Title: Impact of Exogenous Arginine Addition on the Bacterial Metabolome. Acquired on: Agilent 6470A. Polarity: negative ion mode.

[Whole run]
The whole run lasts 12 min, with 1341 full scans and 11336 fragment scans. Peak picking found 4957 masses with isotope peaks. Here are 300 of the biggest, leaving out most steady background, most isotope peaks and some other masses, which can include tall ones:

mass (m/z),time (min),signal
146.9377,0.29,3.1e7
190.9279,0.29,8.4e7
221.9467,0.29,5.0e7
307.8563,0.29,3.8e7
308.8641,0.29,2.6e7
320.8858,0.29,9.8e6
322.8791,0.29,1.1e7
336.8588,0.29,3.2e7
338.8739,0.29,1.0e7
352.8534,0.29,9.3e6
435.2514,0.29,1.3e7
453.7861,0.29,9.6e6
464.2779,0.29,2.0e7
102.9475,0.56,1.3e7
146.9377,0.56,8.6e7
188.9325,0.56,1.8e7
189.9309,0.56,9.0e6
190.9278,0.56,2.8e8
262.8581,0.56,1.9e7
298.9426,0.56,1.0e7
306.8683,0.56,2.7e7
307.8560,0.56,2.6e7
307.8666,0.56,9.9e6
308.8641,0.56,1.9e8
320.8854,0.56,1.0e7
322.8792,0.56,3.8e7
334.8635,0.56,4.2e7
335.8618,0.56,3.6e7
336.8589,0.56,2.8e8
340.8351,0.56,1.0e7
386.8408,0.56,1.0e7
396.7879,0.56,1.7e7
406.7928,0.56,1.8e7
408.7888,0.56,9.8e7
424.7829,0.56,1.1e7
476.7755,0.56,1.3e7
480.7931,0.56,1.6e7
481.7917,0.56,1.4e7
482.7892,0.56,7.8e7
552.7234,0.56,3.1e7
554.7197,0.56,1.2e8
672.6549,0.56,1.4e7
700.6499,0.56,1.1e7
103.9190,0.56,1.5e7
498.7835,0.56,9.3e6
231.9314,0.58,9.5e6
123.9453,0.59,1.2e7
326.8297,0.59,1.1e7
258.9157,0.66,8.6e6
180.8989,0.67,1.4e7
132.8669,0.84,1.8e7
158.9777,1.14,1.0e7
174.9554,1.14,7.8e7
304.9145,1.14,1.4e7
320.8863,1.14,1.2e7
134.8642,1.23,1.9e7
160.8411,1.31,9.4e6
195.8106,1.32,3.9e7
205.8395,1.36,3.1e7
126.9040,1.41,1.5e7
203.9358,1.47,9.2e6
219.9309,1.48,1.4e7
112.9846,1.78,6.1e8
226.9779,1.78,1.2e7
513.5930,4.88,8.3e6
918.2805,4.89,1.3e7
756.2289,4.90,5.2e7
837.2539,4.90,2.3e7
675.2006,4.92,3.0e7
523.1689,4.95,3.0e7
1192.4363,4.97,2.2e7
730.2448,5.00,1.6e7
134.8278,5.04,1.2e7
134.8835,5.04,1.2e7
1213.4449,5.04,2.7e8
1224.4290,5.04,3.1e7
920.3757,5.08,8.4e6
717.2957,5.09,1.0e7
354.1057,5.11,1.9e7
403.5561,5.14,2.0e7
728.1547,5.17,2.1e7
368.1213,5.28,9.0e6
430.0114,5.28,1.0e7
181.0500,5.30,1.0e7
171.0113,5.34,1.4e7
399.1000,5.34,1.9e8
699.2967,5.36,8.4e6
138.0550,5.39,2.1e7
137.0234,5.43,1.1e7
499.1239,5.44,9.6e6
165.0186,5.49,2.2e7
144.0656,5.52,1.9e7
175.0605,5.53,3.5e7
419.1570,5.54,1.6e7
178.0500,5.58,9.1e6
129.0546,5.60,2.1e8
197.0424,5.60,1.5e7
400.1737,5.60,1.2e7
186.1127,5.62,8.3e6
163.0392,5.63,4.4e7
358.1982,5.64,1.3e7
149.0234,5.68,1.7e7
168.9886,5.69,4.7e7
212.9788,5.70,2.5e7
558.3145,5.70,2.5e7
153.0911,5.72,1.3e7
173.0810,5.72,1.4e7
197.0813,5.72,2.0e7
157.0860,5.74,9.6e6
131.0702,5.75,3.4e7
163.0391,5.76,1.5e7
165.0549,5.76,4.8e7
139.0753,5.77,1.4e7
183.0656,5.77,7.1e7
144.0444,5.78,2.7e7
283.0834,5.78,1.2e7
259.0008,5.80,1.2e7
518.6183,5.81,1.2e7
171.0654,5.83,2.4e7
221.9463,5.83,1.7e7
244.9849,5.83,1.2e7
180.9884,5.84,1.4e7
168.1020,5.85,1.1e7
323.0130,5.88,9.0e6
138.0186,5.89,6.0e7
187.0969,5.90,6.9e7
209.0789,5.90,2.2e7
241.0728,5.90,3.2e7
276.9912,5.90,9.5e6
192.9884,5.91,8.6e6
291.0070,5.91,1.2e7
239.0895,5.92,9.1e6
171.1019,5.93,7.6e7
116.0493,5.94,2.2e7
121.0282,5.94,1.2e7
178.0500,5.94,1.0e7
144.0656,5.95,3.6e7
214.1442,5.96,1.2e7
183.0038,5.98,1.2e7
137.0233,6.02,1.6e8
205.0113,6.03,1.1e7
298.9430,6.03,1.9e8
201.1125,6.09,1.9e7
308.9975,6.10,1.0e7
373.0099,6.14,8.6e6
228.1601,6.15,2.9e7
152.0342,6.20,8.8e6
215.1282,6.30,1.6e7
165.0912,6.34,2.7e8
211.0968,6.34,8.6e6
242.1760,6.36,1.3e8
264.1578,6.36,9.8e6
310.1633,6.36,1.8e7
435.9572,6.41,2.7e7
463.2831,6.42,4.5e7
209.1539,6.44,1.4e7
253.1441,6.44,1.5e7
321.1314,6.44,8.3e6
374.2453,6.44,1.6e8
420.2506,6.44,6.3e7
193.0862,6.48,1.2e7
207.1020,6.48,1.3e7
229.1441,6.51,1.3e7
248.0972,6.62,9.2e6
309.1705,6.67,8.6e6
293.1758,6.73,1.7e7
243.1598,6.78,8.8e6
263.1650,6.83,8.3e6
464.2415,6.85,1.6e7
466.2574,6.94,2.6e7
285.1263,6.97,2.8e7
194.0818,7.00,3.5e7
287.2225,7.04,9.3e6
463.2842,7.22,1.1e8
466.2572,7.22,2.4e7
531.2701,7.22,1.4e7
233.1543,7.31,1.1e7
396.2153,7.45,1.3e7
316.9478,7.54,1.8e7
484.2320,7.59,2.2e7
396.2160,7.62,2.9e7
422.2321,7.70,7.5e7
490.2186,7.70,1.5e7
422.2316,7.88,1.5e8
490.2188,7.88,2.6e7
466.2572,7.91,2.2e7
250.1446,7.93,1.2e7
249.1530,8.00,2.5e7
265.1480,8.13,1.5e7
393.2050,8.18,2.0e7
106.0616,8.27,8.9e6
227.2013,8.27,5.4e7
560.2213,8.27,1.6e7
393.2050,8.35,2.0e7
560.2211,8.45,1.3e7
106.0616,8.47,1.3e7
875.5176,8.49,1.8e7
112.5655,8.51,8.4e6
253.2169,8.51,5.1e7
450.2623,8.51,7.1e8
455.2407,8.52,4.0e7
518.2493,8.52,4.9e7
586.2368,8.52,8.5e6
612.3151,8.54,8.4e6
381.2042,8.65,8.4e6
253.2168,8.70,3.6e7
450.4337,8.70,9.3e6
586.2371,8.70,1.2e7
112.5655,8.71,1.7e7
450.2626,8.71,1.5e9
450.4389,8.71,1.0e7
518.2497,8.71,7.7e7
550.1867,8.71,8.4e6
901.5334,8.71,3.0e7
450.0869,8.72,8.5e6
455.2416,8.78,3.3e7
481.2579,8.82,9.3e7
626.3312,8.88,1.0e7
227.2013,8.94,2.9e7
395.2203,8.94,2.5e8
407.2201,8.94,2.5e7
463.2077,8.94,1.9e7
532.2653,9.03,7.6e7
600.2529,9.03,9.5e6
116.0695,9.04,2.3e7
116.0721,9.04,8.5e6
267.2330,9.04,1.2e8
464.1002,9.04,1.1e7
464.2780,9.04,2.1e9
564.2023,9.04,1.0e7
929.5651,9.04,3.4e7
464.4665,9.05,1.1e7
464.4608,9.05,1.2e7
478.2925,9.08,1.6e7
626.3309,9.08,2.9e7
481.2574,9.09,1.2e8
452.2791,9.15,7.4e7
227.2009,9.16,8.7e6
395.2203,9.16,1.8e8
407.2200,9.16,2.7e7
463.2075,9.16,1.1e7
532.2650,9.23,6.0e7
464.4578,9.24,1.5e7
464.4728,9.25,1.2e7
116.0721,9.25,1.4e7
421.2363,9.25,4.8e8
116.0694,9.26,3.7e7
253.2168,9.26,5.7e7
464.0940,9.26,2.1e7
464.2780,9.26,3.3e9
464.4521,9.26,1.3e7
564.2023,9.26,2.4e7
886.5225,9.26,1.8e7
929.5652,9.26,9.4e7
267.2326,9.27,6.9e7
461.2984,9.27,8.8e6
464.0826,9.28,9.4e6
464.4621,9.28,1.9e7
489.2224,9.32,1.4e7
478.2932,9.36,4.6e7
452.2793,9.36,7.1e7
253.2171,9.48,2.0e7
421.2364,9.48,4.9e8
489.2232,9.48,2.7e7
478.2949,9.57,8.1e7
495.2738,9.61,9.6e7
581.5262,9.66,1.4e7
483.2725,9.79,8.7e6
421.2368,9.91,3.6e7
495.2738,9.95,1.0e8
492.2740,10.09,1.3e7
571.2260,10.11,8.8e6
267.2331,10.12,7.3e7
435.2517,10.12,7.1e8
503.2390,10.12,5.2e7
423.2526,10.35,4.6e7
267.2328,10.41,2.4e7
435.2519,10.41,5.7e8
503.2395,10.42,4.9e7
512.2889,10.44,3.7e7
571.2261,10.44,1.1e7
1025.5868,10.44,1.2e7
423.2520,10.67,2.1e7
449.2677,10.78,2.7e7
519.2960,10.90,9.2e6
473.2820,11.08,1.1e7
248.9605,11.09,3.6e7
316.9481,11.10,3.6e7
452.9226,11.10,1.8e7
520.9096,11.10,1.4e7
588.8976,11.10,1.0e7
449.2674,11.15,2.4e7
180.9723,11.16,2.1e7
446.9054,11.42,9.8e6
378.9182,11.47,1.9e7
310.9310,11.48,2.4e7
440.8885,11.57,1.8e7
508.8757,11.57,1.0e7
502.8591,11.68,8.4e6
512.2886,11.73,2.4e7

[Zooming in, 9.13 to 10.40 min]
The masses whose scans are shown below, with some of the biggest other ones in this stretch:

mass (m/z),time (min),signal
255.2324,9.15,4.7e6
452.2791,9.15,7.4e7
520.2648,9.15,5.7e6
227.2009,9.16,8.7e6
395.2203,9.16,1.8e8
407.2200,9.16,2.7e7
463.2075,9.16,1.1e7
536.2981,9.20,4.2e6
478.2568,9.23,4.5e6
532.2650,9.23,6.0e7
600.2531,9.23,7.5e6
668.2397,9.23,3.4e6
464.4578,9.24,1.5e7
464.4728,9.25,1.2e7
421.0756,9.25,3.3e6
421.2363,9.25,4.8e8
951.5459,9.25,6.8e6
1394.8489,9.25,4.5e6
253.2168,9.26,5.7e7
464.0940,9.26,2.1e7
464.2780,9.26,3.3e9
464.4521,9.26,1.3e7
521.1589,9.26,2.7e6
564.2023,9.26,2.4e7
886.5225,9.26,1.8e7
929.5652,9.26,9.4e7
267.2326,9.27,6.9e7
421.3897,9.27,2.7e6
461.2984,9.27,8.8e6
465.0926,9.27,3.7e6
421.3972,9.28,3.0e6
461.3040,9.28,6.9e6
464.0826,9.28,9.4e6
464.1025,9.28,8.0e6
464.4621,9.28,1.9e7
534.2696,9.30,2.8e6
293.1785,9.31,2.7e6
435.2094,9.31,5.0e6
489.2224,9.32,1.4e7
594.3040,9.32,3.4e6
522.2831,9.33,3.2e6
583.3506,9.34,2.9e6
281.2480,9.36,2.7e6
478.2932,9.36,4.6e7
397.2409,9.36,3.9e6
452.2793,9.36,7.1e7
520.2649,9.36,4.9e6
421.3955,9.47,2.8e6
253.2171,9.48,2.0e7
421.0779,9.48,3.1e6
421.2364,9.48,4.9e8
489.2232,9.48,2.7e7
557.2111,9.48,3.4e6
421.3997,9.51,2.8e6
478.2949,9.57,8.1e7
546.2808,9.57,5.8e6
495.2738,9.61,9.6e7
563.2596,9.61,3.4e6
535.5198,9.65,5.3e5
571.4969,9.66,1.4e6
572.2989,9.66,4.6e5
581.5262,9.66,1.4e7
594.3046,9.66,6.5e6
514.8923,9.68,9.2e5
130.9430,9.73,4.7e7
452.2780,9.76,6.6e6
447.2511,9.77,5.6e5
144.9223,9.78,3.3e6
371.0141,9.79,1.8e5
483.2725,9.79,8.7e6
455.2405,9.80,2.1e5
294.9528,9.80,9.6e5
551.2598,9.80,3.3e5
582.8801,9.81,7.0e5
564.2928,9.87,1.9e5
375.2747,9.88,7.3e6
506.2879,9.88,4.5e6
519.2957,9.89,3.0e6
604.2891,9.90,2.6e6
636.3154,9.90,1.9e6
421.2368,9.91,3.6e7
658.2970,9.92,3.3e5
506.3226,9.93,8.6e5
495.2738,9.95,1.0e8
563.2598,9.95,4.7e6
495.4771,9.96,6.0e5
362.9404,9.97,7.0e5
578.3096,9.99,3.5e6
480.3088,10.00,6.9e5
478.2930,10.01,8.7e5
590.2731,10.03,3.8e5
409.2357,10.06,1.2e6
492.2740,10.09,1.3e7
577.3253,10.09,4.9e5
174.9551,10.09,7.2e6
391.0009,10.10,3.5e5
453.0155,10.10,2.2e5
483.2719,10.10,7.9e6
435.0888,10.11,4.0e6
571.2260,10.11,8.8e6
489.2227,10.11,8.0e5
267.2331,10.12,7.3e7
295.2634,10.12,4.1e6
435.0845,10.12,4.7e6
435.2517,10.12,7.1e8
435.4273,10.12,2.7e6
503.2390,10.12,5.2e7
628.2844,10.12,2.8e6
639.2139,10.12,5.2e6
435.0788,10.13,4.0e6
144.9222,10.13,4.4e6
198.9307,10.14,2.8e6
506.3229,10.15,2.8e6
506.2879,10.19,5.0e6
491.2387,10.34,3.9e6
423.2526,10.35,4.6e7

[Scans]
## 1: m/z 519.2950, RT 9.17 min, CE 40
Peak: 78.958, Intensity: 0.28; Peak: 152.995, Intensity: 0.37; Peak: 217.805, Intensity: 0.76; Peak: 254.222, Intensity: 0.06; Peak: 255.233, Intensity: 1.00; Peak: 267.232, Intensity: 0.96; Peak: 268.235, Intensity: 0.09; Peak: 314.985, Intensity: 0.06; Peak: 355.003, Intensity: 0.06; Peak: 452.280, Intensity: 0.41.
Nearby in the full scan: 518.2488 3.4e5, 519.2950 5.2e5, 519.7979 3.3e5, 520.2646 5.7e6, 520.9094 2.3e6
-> Tentative composition C29H43O8-. The spectrum may be mixed.
Peak formulas, by exact mass: m/z 255.233 C16H31O2-; m/z 267.232 C17H31O2-

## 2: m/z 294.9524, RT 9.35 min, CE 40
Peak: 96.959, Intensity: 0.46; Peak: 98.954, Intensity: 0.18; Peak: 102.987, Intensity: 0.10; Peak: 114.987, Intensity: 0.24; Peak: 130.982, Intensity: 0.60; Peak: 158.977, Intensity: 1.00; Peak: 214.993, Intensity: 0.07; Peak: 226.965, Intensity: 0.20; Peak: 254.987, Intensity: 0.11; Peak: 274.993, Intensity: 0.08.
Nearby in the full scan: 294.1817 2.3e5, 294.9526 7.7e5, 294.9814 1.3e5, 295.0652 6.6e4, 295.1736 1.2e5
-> Likely inorganic or metal-containing ion.

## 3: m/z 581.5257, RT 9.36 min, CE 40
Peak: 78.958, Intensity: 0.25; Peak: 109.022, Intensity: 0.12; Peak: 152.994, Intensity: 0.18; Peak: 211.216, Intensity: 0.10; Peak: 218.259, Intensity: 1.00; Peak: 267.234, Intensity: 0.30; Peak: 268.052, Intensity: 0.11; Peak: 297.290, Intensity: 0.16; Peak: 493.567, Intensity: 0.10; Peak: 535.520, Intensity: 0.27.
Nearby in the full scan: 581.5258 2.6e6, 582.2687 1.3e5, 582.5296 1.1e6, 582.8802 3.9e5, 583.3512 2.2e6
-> Tentative composition C35H69N2O4-. Some main peaks are unassigned, so the spectrum may be mixed.

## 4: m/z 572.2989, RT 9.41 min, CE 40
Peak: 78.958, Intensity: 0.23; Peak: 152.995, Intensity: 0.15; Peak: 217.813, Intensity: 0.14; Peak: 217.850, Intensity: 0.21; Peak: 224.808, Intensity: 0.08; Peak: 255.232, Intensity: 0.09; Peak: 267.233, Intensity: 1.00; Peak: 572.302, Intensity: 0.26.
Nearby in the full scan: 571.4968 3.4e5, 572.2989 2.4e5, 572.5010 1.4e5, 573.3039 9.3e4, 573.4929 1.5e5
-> Ion C26H48NNaO9P-, likely [M+Na-2H]- of C26H50NO9P; structure open. Class: Glycerophospholipids. This ion alone may not settle the call.
Peak formulas, by exact mass: m/z 78.958 O3P-; m/z 255.232 C16H31O2-; m/z 267.233 C17H31O2-

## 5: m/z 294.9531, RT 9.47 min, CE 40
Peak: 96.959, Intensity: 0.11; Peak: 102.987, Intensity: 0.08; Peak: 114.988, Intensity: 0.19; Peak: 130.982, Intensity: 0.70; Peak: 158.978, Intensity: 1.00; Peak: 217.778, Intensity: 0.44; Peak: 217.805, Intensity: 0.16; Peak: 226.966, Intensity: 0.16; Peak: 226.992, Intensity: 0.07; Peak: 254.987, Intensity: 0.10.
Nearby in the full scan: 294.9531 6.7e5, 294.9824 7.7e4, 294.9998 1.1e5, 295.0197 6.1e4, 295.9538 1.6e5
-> Likely inorganic or metal-containing ion.

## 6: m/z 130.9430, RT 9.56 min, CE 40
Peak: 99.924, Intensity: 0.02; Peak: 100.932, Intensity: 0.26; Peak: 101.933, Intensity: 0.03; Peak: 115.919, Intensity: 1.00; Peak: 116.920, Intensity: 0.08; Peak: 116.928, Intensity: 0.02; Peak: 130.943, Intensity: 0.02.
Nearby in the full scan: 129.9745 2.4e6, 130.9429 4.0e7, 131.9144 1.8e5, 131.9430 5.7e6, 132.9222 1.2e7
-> Likely inorganic or metal-containing ion.

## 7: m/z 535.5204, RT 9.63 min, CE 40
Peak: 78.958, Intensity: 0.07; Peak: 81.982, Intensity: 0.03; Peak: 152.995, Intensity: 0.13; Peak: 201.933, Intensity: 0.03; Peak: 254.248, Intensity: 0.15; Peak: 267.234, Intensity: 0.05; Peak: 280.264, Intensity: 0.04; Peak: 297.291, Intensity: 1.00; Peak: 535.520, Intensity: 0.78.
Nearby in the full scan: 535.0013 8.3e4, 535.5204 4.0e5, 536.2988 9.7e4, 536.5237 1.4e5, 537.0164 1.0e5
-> This mass peaks at the same time as that of scan 3, and together they fit one molecule, C34H68N2O2, as [M+HCOO]- there and [M-H]- here. The ion is then C34H67N2O2-.
Peak formulas, by exact mass: m/z 254.248 C16H32NO-; m/z 297.291 C18H37N2O-; m/z 535.520 C34H67N2O2- (precursor)
Candidates for C34H68N2O2 [M-H]-, with the chance of each: N-[2-(hexadecanoylamino)ethyl]hexadecanamide, CCCCCCCCCCCCCCCC(=O)NCCNC(=O)CCCCCCCCCCCCCCC: 31%; something else: 69%

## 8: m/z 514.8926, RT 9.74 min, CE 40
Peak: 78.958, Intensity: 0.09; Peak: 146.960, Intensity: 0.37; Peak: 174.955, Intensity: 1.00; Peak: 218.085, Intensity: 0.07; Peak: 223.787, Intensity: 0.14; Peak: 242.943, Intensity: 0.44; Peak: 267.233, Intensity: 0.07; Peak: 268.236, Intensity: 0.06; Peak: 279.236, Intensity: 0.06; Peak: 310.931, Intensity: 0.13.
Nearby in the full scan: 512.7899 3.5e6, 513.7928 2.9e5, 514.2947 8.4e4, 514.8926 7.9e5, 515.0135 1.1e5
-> Likely inorganic or metal-containing ion. This scan alone may not settle the call.

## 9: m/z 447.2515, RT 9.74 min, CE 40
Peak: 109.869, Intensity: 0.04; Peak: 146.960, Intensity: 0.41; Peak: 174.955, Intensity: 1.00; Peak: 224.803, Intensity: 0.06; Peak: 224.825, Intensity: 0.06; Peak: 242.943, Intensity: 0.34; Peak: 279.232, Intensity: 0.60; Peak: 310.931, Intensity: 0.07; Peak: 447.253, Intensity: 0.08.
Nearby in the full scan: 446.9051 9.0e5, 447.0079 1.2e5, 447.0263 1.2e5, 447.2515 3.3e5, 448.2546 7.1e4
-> Ion C22H40O7P-, likely [M-H]- of C22H41O7P; structure open. Some main peaks are unassigned, so the spectrum may be mixed. The spectrum may be mixed.

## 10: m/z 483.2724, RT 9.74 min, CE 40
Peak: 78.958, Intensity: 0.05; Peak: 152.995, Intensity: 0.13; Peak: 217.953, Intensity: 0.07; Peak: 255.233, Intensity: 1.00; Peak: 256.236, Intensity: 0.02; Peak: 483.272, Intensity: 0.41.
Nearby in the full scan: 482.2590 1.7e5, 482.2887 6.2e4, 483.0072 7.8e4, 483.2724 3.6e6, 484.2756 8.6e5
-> [M-H]- of LPG 16:0, C22H45O9P (rule-based lipid annotation). Branching and the place of the chain on the backbone are not determined.
Peak formulas, by exact mass: m/z 78.958 O3P-; m/z 152.995 C3H6O5P-; m/z 255.233 C16H31O2-; m/z 483.272 C22H44O9P- (precursor)

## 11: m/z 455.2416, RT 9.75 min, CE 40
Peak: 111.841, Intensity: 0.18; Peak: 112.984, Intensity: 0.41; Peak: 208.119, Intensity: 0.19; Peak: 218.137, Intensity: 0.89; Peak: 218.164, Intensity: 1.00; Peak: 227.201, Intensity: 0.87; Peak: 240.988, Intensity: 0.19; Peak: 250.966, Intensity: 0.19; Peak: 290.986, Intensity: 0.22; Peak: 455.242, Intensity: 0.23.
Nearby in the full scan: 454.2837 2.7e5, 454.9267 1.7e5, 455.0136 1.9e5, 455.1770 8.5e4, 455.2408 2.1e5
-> Composition C20H40O9P-; not identified further. This scan alone may not settle the call. Some main peaks are unassigned, so the spectrum may be mixed. The spectrum may be mixed.

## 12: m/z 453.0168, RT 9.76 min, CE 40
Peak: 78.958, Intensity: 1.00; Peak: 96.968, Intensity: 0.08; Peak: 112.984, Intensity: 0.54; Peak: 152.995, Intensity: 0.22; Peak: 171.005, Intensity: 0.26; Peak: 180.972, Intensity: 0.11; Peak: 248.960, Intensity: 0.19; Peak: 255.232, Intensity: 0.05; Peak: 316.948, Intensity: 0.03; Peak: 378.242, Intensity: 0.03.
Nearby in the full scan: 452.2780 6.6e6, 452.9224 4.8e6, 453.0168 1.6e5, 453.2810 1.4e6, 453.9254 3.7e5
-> Likely inorganic or metal-containing ion. The spectrum may be mixed.

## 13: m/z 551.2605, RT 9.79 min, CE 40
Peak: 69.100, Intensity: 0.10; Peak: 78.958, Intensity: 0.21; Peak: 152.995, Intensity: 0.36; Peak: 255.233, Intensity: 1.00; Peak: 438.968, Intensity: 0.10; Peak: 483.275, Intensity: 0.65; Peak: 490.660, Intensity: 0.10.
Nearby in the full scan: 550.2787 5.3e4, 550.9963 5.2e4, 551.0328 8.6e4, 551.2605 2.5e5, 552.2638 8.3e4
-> Comes out with scan 10, and the two masses fit one molecule, C22H45O9P, as [M-H]- there and [M-H+HCOONa]- here. A weak lead: LPG 16:0, C22H45O9P, [M-H+HCOONa]-. This ion alone may not settle the call.
Peak formulas, by exact mass: m/z 78.958 O3P-; m/z 255.233 C16H31O2-

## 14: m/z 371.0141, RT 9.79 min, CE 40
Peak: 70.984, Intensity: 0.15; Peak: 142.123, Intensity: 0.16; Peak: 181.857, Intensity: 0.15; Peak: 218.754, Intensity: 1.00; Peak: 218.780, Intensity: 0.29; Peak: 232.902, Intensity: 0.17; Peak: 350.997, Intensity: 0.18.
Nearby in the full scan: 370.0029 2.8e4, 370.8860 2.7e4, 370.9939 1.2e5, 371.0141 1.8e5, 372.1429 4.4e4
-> Likely inorganic or metal-containing ion.

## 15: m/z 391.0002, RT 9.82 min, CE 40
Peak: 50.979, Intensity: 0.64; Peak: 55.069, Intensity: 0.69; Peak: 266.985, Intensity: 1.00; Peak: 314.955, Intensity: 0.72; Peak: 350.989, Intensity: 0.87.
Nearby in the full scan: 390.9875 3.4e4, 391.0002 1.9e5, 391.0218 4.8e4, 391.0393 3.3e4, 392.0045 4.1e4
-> Likely inorganic or metal-containing ion.

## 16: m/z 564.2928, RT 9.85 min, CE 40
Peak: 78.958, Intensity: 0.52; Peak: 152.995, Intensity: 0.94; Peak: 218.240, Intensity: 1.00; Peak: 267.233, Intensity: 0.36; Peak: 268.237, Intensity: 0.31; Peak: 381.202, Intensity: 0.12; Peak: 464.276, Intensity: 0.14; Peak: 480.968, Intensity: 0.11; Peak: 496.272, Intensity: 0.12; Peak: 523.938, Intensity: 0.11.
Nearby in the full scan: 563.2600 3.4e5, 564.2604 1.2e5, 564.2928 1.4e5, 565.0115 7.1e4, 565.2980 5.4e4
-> Composition C26H47NO10P-; not identified further. Class: Glycerophospholipids. The spectrum may be mixed.
Peak formulas, by exact mass: m/z 78.958 O3P-; m/z 152.995 C3H6O5P-; m/z 267.233 C17H31O2-; m/z 464.276 C22H43NO7P- (C4H4O3 lost)

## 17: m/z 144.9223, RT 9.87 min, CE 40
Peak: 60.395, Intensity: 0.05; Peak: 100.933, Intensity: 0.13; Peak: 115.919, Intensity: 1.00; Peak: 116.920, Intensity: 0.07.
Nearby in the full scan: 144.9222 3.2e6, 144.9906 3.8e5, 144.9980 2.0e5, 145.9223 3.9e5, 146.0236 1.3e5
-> Likely inorganic or metal-containing ion. This scan alone may not settle the call.

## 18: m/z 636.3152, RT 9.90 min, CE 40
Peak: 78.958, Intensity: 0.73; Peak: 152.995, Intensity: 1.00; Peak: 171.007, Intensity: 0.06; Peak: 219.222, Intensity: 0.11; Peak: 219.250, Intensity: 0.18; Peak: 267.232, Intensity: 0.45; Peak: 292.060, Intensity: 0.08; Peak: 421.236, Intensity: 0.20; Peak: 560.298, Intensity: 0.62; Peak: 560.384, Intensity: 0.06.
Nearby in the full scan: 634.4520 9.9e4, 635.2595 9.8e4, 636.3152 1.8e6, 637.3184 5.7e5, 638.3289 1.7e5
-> A weak lead: PS 23:2;O2, C29H52NO12P, [M-H]-.
Peak formulas, by exact mass: m/z 78.958 O3P-; m/z 152.995 C3H6O5P-; m/z 267.232 C17H31O2-; m/z 292.060 C17H10NO4-

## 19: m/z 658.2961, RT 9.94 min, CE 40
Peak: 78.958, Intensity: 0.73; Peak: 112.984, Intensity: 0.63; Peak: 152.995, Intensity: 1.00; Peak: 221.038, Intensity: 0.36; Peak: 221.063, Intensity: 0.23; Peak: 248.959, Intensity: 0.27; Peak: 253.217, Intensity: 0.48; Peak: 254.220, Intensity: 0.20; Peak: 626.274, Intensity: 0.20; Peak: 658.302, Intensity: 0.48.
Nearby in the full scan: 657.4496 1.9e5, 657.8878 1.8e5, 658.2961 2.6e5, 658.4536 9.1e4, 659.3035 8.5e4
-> Elutes with scan 18, and together they fit one molecule, C29H52NO12P, as [M-H]- there and [M+Na-2H]- here. A weak lead: PS 23:2;O2, C29H52NO12P, [M+Na-2H]-. This ion alone may not settle the call. The spectrum may be mixed.
Peak formulas, by exact mass: m/z 78.958 O3P-; m/z 112.984 C2H2NaO4-; m/z 253.217 C16H29O2-; m/z 626.274 C28H46NNaO11P- (CH4O lost)

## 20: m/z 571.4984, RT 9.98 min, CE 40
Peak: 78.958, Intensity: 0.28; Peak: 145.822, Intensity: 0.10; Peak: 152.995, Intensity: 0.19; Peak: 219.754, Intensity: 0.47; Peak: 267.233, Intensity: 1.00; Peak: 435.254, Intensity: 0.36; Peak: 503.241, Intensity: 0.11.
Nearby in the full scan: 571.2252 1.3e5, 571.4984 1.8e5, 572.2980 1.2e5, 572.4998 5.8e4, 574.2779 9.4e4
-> This mass peaks at the same time as that of scan 7, and together they fit one molecule, C34H68N2O2, as [M-H]- there and [M+Cl]- here. The ion is then C34H68ClN2O2-.
Peak formulas, by exact mass: m/z 78.958 CClO2-; m/z 267.233 C17H31O2-

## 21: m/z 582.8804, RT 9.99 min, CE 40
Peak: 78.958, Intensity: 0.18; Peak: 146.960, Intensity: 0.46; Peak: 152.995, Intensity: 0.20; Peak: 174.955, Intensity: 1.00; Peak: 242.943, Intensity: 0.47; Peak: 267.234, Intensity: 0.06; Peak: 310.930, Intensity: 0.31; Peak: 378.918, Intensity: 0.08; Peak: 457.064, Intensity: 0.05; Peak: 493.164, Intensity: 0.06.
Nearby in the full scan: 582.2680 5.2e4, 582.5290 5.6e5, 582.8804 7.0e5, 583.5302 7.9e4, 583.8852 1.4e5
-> Likely inorganic or metal-containing ion. The spectrum may be mixed.

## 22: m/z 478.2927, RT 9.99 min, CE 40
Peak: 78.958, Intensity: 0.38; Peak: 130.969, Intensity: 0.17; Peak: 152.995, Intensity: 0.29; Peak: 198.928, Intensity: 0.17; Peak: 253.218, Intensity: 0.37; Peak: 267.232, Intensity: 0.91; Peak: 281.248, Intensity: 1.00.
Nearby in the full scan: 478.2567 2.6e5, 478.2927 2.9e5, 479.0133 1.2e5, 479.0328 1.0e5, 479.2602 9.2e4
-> Ion C23H45NO7P-, likely [M-H]- of C23H46NO7P; structure open. Class: Glycerophospholipids. The spectrum may be mixed.
Peak formulas, by exact mass: m/z 78.958 O3P-; m/z 152.995 C3H6O5P-; m/z 253.218 C16H29O2-; m/z 267.232 C17H31O2-; m/z 281.248 C18H33O2- (C5H12NO5P lost)

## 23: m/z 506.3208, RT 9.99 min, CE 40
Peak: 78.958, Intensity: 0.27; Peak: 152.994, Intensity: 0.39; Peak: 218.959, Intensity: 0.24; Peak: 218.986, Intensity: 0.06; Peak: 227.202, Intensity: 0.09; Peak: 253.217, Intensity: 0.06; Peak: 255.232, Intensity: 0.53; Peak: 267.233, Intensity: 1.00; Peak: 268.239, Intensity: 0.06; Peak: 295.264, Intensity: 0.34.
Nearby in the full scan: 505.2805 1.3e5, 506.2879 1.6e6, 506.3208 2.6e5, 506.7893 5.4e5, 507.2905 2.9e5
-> Tentative composition C25H49NO7P-. The spectrum may be mixed.
Peak formulas, by exact mass: m/z 78.958 O3P-; m/z 152.994 C3H6O5P-; m/z 227.202 C14H27O2-; m/z 253.217 C16H29O2-; m/z 255.232 C16H31O2-; m/z 267.233 C17H31O2-; m/z 295.264 C19H35O2-

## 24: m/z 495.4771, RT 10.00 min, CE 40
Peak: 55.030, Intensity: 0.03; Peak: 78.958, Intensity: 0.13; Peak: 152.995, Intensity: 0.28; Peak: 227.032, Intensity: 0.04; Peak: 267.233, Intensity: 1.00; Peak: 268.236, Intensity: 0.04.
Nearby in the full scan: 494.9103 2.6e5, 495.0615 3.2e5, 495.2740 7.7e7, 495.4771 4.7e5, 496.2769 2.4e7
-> Candidate ion formulas, none certain: C32H63O3- 0.60. The first would be C32H64O3 as [M-H]-. The spectrum may be mixed.

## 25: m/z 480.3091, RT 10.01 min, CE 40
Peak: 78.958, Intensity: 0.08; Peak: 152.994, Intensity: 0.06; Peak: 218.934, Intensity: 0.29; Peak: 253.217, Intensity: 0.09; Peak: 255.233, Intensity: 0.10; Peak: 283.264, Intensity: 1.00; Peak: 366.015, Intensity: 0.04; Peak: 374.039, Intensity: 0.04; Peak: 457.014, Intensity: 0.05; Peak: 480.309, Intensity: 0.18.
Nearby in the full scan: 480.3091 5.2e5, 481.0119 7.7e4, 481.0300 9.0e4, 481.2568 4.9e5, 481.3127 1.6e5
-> Probably LPE 18:0, C23H48NO7P, as [M-H]-.
Peak formulas, by exact mass: m/z 78.958 O3P-; m/z 152.994 C3H6O5P-; m/z 253.217 C16H29O2-; m/z 255.233 C16H31O2-; m/z 283.264 C18H35O2- (C5H12NO5P lost); m/z 480.309 C23H47NO7P- (precursor)

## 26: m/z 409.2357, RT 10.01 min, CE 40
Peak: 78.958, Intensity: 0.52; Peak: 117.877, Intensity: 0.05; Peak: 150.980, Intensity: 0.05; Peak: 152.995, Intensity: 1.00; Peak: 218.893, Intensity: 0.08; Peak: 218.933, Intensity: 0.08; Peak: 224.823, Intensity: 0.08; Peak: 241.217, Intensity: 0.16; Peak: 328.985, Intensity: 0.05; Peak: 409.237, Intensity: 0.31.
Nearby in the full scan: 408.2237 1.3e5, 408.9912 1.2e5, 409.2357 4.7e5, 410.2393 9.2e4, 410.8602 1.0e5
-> Probably LPA 16:0, C19H39O7P, as [M-H]-.
Peak formulas, by exact mass: m/z 78.958 O3P-; m/z 150.980 C3H4O5P-; m/z 152.995 C3H6O5P-; m/z 241.217 C15H29O2- (C4H9O5P lost); m/z 409.237 C19H38O7P- (precursor)

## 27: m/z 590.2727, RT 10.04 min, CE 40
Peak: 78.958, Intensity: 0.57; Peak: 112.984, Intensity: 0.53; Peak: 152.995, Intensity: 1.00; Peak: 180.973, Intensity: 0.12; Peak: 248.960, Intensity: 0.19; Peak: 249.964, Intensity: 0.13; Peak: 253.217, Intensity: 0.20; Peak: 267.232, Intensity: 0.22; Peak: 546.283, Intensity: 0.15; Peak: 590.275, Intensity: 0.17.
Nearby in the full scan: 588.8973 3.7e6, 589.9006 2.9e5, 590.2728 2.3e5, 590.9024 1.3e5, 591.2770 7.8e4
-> Tentative composition C27H45NO11P-. The spectrum may be mixed.
Peak formulas, by exact mass: m/z 78.958 O3P-; m/z 152.995 C3H6O5P-; m/z 253.217 C16H29O2-; m/z 267.232 C17H31O2-; m/z 546.283 C26H45NO9P- (CO2 lost); m/z 590.275 C27H45NO11P- (precursor)

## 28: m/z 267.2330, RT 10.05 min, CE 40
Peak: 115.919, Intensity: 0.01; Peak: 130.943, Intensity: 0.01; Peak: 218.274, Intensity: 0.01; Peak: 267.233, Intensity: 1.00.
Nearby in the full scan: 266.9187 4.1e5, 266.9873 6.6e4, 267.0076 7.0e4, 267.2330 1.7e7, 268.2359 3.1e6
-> Tentative composition C17H31O2-. May be an in-source fragment.

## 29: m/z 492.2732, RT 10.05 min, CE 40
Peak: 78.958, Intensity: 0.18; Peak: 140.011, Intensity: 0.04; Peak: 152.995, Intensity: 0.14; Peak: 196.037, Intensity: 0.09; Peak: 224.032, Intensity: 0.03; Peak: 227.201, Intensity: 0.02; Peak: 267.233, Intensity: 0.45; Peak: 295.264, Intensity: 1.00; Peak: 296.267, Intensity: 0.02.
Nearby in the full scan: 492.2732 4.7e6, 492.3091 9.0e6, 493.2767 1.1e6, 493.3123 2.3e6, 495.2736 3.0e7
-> Tentative composition C23H43NO8P-. The spectrum may be mixed.
Peak formulas, by exact mass: m/z 78.958 O3P-; m/z 140.011 C2H7NO4P-; m/z 152.995 C3H6O5P-; m/z 267.233 C17H31O2-; m/z 295.264 C19H35O2- (C4H8NO6P lost)
Candidates for C23H44NO8P [M-H]-, with the chance of each: CCCCCCC=CCCCCCCCC(=O)NCCOP(=O)(O)OCC(O)COC(C)=O: 7%; CCCCC=CCCCCCCCC(=O)NCCOP(=O)(O)OCC(O)COC(=O)CCC: 3%; CCCCCCCCC=CCCCCCCCC(=O)OCCOP(=O)(O)OCC(N)C(=O)O: 3%; something else: 87%

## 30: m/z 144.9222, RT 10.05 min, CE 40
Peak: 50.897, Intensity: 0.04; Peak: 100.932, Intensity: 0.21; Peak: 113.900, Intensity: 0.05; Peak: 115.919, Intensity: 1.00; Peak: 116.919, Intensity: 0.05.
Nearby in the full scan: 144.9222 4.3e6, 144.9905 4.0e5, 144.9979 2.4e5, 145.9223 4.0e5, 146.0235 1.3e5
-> Likely inorganic or metal-containing ion.

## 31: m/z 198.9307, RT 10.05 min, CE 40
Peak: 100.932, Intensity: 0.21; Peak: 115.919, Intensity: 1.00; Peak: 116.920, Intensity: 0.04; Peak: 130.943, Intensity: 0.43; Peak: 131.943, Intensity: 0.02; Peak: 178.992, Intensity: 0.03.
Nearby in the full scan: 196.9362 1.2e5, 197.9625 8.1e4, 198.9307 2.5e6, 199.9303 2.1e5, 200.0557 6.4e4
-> Likely inorganic or metal-containing ion.

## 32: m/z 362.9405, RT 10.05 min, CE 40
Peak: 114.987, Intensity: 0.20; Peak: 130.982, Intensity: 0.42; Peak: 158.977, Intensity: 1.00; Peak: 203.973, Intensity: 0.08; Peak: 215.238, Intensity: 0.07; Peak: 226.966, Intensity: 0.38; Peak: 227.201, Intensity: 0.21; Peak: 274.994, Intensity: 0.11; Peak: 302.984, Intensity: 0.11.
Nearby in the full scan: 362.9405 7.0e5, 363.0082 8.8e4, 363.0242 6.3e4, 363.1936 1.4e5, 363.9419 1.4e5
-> Likely inorganic or metal-containing ion.

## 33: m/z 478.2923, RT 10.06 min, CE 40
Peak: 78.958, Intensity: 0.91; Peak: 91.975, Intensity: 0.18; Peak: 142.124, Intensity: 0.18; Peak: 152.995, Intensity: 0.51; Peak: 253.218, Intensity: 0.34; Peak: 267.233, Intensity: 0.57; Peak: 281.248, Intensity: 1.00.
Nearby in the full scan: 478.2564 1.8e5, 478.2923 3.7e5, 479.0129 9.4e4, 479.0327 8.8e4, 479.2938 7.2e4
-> A weak lead: LPE 18:1, C23H46NO7P, [M-H]-. The spectrum may be mixed.
Peak formulas, by exact mass: m/z 78.958 O3P-; m/z 152.995 C3H6O5P-; m/z 253.218 C16H29O2-; m/z 267.233 C17H31O2-; m/z 281.248 C18H33O2- (C5H12NO5P lost)

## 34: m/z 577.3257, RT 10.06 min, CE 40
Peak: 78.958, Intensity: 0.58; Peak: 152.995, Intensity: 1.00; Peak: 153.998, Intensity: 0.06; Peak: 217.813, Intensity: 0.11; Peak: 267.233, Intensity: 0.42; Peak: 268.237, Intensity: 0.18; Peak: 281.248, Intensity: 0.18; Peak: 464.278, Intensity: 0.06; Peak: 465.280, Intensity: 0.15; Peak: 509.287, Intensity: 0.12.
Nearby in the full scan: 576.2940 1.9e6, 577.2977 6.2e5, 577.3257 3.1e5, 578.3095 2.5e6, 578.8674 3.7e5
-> Tentative composition C27H50N2O9P-. Class: Glycerophospholipids. The spectrum may be mixed.
Peak formulas, by exact mass: m/z 78.958 O3P-; m/z 267.233 C17H31O2-; m/z 281.248 C18H33O2-

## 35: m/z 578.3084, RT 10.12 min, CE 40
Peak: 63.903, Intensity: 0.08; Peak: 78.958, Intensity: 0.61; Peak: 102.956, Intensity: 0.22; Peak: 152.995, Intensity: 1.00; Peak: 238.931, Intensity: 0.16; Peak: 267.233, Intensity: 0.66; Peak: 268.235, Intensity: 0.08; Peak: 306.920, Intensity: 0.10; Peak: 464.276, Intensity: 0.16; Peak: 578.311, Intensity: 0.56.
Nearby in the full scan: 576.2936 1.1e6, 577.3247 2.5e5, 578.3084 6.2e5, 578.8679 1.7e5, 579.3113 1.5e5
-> [M-H]- of PS 21:1, C27H50NO10P.
Peak formulas, by exact mass: m/z 78.958 O3P-; m/z 152.995 C3H6O5P-; m/z 267.233 C17H31O2-; m/z 464.276 C22H43NO7P- (C5H6O3 lost); m/z 578.311 C27H49NO10P- (precursor)

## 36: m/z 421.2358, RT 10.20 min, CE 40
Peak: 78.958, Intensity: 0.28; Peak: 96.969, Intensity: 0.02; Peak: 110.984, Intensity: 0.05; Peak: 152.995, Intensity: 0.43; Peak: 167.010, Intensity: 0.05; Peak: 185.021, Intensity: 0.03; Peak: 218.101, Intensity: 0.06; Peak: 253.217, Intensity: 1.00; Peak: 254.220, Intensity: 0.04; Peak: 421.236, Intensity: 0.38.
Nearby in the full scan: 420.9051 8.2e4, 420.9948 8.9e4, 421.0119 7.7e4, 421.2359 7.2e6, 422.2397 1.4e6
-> Ion C20H38O7P-, likely [M-H]- of C20H39O7P; structure open.
Peak formulas, by exact mass: m/z 78.958 O3P-; m/z 110.984 CH4O4P-; m/z 152.995 C3H6O5P-; m/z 167.010 C4H8O5P-; m/z 253.217 C16H29O2- (C4H9O5P lost); m/z 421.236 C20H38O7P- (precursor)
Candidates for C20H39O7P [M-H]-, with the chance of each: CCCCCCC=CCCCCCCCC(=O)OCC(O)COP(=O)(O)OC (in silico): 17%; CCCCCCC=CCCCCCCCC(=O)OC(CO)COP(=O)(O)OC (in silico): 4%; something else: 79%

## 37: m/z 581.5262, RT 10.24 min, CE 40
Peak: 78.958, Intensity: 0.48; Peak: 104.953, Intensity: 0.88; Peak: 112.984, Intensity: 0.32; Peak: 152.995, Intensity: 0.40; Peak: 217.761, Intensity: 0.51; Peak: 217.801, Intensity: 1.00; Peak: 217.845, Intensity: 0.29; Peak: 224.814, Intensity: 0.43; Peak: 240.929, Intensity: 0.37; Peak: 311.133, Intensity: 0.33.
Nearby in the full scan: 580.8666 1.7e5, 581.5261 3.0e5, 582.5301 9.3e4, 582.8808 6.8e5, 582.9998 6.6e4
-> This mass peaks at the same time as that of scan 7, and together they fit one molecule, C34H68N2O2, as [M-H]- there and [M+HCOO]- here. Without that clue: Likely inorganic or metal-containing ion.

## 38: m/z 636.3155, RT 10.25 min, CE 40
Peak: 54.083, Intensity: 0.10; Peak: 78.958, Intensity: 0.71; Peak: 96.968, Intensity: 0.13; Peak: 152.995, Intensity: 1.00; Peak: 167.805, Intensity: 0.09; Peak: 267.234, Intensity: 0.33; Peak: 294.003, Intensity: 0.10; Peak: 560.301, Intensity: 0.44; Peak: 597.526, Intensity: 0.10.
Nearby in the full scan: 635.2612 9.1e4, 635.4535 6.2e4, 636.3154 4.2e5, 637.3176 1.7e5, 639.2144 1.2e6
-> A weak lead: PS 23:2;O2, C29H52NO12P, [M-H]-.
Peak formulas, by exact mass: m/z 78.958 O3P-; m/z 96.968 H2O4P-; m/z 152.995 C3H6O5P-; m/z 267.234 C17H31O2-

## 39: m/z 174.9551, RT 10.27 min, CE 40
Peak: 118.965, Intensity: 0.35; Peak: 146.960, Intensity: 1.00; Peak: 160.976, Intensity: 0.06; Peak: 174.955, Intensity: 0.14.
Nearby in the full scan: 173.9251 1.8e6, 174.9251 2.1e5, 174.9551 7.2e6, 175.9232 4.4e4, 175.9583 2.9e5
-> Reads as calcium adduct ion (CaC3H3O6-).

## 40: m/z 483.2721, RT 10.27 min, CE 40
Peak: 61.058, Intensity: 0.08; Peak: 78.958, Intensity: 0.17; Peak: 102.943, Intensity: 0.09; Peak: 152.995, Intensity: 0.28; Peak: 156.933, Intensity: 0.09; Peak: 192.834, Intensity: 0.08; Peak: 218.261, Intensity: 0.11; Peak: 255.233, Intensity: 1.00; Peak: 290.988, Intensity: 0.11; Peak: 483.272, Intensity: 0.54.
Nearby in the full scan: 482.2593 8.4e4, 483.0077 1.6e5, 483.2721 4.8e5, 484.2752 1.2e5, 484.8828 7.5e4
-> Probably LPG 16:0, C22H45O9P, as [M-H]-.
Peak formulas, by exact mass: m/z 78.958 O3P-; m/z 152.995 C3H6O5P-; m/z 255.233 C16H31O2-; m/z 483.272 C22H44O9P- (precursor)

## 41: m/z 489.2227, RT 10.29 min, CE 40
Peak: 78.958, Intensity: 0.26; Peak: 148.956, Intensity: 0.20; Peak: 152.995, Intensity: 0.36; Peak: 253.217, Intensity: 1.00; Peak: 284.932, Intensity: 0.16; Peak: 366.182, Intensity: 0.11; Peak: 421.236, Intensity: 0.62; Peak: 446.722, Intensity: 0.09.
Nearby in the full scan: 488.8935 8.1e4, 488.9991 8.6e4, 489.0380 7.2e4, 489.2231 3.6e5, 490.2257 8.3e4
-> Ion C21H39NaO9P-, likely [M-H+HCOONa]- of C20H39O7P; structure open. This ion alone may not settle the call.
Peak formulas, by exact mass: m/z 78.958 O3P-; m/z 253.217 C16H29O2-

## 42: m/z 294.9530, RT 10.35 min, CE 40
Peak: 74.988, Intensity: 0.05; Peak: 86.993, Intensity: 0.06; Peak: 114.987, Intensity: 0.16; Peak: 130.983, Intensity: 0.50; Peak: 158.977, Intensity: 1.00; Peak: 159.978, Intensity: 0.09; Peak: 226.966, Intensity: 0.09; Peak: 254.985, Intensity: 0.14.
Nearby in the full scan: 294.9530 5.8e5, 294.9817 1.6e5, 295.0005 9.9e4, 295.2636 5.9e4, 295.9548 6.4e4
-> Likely inorganic or metal-containing ion.

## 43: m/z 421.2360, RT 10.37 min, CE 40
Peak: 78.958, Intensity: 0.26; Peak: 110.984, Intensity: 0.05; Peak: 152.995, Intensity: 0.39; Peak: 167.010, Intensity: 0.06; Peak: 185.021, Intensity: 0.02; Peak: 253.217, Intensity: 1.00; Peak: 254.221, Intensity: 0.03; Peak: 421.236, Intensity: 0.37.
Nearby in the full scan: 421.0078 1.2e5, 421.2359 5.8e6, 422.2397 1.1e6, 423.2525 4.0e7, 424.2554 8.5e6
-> Ion C20H38O7P-, likely [M-H]- of C20H39O7P; structure open. Class: Glycerophospholipids.
Peak formulas, by exact mass: m/z 78.958 O3P-; m/z 110.984 CH4O4P-; m/z 152.995 C3H6O5P-; m/z 167.010 C4H8O5P-; m/z 253.217 C16H29O2- (C4H9O5P lost); m/z 421.236 C20H38O7P- (precursor)
Candidates for C20H39O7P [M-H]-, with the chance of each: CCCCCCC=CCCCCCCCC(=O)OCC(O)COP(=O)(O)OC (in silico): 17%; CCCCCCC=CCCCCCCCC(=O)OC(CO)COP(=O)(O)OC (in silico): 4%; something else: 79%

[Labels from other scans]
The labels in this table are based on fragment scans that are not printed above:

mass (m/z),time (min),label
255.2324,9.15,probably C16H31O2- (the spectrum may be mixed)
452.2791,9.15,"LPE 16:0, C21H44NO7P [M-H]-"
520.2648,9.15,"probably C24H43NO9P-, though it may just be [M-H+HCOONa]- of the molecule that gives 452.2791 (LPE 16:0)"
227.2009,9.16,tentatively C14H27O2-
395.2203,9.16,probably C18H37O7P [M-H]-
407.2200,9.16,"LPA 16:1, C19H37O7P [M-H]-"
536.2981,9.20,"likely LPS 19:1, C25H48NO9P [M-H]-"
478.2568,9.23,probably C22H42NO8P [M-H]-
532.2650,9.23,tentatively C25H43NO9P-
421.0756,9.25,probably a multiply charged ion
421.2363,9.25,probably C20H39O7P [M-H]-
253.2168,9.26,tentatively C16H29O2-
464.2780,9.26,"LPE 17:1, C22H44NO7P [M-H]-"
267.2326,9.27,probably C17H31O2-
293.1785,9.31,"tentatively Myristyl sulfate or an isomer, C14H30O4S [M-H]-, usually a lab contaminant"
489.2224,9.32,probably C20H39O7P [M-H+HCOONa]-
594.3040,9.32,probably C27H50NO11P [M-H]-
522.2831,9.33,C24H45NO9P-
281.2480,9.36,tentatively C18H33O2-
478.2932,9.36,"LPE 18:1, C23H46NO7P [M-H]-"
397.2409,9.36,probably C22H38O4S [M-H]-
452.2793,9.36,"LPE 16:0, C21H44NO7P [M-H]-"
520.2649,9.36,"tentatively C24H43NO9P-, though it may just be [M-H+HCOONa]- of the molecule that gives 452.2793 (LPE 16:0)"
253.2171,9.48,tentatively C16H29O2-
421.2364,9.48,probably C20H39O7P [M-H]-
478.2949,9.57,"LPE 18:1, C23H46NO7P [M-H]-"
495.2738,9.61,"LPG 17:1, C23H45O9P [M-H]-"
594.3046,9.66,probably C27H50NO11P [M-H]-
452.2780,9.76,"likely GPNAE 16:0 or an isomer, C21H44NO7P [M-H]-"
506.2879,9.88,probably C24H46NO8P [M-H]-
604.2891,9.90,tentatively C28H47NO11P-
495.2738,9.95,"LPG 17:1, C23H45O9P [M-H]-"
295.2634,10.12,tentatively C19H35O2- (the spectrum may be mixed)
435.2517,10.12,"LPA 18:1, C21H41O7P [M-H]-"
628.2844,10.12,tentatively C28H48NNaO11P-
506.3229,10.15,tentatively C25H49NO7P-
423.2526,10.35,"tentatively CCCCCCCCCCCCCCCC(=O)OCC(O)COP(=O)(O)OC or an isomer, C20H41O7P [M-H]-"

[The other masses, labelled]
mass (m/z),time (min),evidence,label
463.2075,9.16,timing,probably [M-H+HCOONa]- of the molecule that gives 395.2203 (C18H37O7P)
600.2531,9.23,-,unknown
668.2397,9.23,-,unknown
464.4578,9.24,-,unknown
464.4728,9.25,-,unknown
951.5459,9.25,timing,probably [2M+Na-2H]- of the molecule that gives 464.2780 (LPE 17:1)
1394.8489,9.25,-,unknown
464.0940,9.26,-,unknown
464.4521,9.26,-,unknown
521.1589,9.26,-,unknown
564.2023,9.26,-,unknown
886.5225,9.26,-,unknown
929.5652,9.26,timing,probably [2M-H]- of the molecule that gives 464.2780 (LPE 17:1)
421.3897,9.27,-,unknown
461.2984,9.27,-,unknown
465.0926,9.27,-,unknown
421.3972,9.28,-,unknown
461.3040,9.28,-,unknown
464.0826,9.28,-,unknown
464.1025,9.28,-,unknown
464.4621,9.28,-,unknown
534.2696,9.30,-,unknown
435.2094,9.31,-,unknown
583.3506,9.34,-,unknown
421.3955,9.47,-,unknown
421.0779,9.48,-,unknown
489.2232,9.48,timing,probably [M-H+HCOONa]- of the molecule that gives 421.2364 (C20H39O7P)
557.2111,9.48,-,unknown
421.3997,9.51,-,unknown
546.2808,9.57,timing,probably [M-H+HCOONa]- of the molecule that gives 478.2949 (LPE 18:1)
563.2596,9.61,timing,probably [M-H+HCOONa]- of the molecule that gives 495.2738 (LPG 17:1)
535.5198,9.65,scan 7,probably C34H68N2O2 [M-H]-
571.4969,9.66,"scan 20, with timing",probably [M+Cl]- of the molecule that gives 535.5198 (C34H68N2O2)
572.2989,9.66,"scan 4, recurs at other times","probably C26H50NO9P [M+Na-2H]- (perhaps background, or a peak's tail)"
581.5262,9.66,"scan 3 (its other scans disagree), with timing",probably [M+HCOO]- of the molecule that gives 535.5198 (C34H68N2O2)
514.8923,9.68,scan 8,probably an inorganic or metal-containing ion
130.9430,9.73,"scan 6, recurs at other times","probably an inorganic or metal-containing ion (perhaps background, or a peak's tail)"
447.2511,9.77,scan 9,probably C22H41O7P [M-H]- (the spectrum may be mixed)
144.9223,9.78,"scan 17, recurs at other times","probably an inorganic or metal-containing ion (perhaps background, or a peak's tail)"
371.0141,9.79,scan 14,probably an inorganic or metal-containing ion
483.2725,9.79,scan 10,"LPG 16:0, C22H45O9P [M-H]-"
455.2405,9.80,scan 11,probably C20H40O9P- (the spectrum may be mixed)
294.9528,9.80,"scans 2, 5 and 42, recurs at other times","probably an inorganic or metal-containing ion (perhaps background, or a peak's tail)"
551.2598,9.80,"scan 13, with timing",probably [M-H+HCOONa]- of the molecule that gives 483.2725 (LPG 16:0)
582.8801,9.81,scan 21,probably an inorganic or metal-containing ion
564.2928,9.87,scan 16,C26H47NO10P- (the spectrum may be mixed)
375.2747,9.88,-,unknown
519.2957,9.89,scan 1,tentatively C29H43O8- (the spectrum may be mixed)
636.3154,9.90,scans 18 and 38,"tentatively PS 23:2;O2, C29H52NO12P [M-H]-"
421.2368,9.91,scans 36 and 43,probably C20H39O7P [M-H]-
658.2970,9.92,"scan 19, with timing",probably [M+Na-2H]- of the molecule that gives 636.3154 (tentatively PS 23:2;O2)
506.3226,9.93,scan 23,tentatively C25H49NO7P- (the spectrum may be mixed)
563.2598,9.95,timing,probably [M-H+HCOONa]- of the molecule that gives 495.2738 (LPG 17:1)
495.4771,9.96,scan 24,unknown
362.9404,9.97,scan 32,probably an inorganic or metal-containing ion
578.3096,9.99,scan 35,"PS 21:1, C27H50NO10P [M-H]-"
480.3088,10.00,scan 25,"likely LPE 18:0, C23H48NO7P [M-H]-"
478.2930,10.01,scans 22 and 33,"tentatively LPE 18:1, C23H46NO7P [M-H]- (the spectrum may be mixed)"
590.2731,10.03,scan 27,tentatively C27H45NO11P- (the spectrum may be mixed)
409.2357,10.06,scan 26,"likely LPA 16:0, C19H39O7P [M-H]-"
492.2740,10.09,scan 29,tentatively C23H43NO8P- (the spectrum may be mixed)
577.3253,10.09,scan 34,tentatively C27H50N2O9P- (the spectrum may be mixed)
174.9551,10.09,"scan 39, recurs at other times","probably a calcium adduct ion (perhaps background, or a peak's tail)"
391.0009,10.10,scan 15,probably an inorganic or metal-containing ion
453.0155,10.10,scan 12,probably an inorganic or metal-containing ion
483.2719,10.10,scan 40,"likely LPG 16:0, C22H45O9P [M-H]-"
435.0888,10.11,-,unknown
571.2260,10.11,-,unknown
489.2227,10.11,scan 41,probably C20H39O7P [M-H+HCOONa]-
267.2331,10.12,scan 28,tentatively C17H31O2-
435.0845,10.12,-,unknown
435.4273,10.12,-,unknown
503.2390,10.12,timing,probably [M-H+HCOONa]- of the molecule that gives 435.2517 (LPA 18:1)
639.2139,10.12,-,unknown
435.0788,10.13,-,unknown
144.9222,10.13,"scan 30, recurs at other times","probably an inorganic or metal-containing ion (perhaps background, or a peak's tail)"
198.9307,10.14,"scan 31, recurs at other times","probably an inorganic or metal-containing ion (perhaps background, or a peak's tail)"
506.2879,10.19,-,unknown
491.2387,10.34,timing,probably [M-H+HCOONa]- of the molecule that gives 423.2526 (tentatively CCCCCCCCCCCCCCCC(=O)OCC(O)COP(=O)(O)OC or an isomer)

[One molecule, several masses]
- At 9.16 min, 2 masses probably come from one molecule, C18H37O7P: 395.2203 [M-H]- and 463.2075 [M-H+HCOONa]-.
- At 9.26 min, 3 masses probably come from one molecule, LPE 17:1 (C22H44NO7P): 464.2780 [M-H]-, 929.5652 [2M-H]- and 951.5459 [2M+Na-2H]-.
- At 9.48 min, 2 masses probably come from one molecule, C20H39O7P: 421.2364 [M-H]- and 489.2232 [M-H+HCOONa]-.
- At 9.57 min, 2 masses probably come from one molecule, LPE 18:1 (C23H46NO7P): 478.2949 [M-H]- and 546.2808 [M-H+HCOONa]-.
- At 9.61 min, 2 masses probably come from one molecule, LPG 17:1 (C23H45O9P): 495.2738 [M-H]- and 563.2596 [M-H+HCOONa]-.
- At 9.65 min, 3 masses probably come from one molecule, C34H68N2O2: 535.5198 [M-H]-, 581.5262 [M+HCOO]- and 571.4969 [M+Cl]-.
- At 9.79 min, 2 masses probably come from one molecule, LPG 16:0 (C22H45O9P): 483.2725 [M-H]- and 551.2598 [M-H+HCOONa]-.
- At 9.90 min, 2 masses probably come from one molecule, tentatively PS 23:2;O2 (C29H52NO12P): 636.3154 [M-H]- and 658.2970 [M+Na-2H]-.
- At 9.95 min, 2 masses probably come from one molecule, LPG 17:1 (C23H45O9P): 495.2738 [M-H]- and 563.2598 [M-H+HCOONa]-.
- At 10.12 min, 2 masses probably come from one molecule, LPA 18:1 (C21H41O7P): 435.2517 [M-H]- and 503.2390 [M-H+HCOONa]-.
- At 10.35 min, 2 masses probably come from one molecule, tentatively CCCCCCCCCCCCCCCC(=O)OCC(O)COP(=O)(O)OC or an isomer (C20H41O7P): 423.2526 [M-H]- and 491.2387 [M-H+HCOONa]-.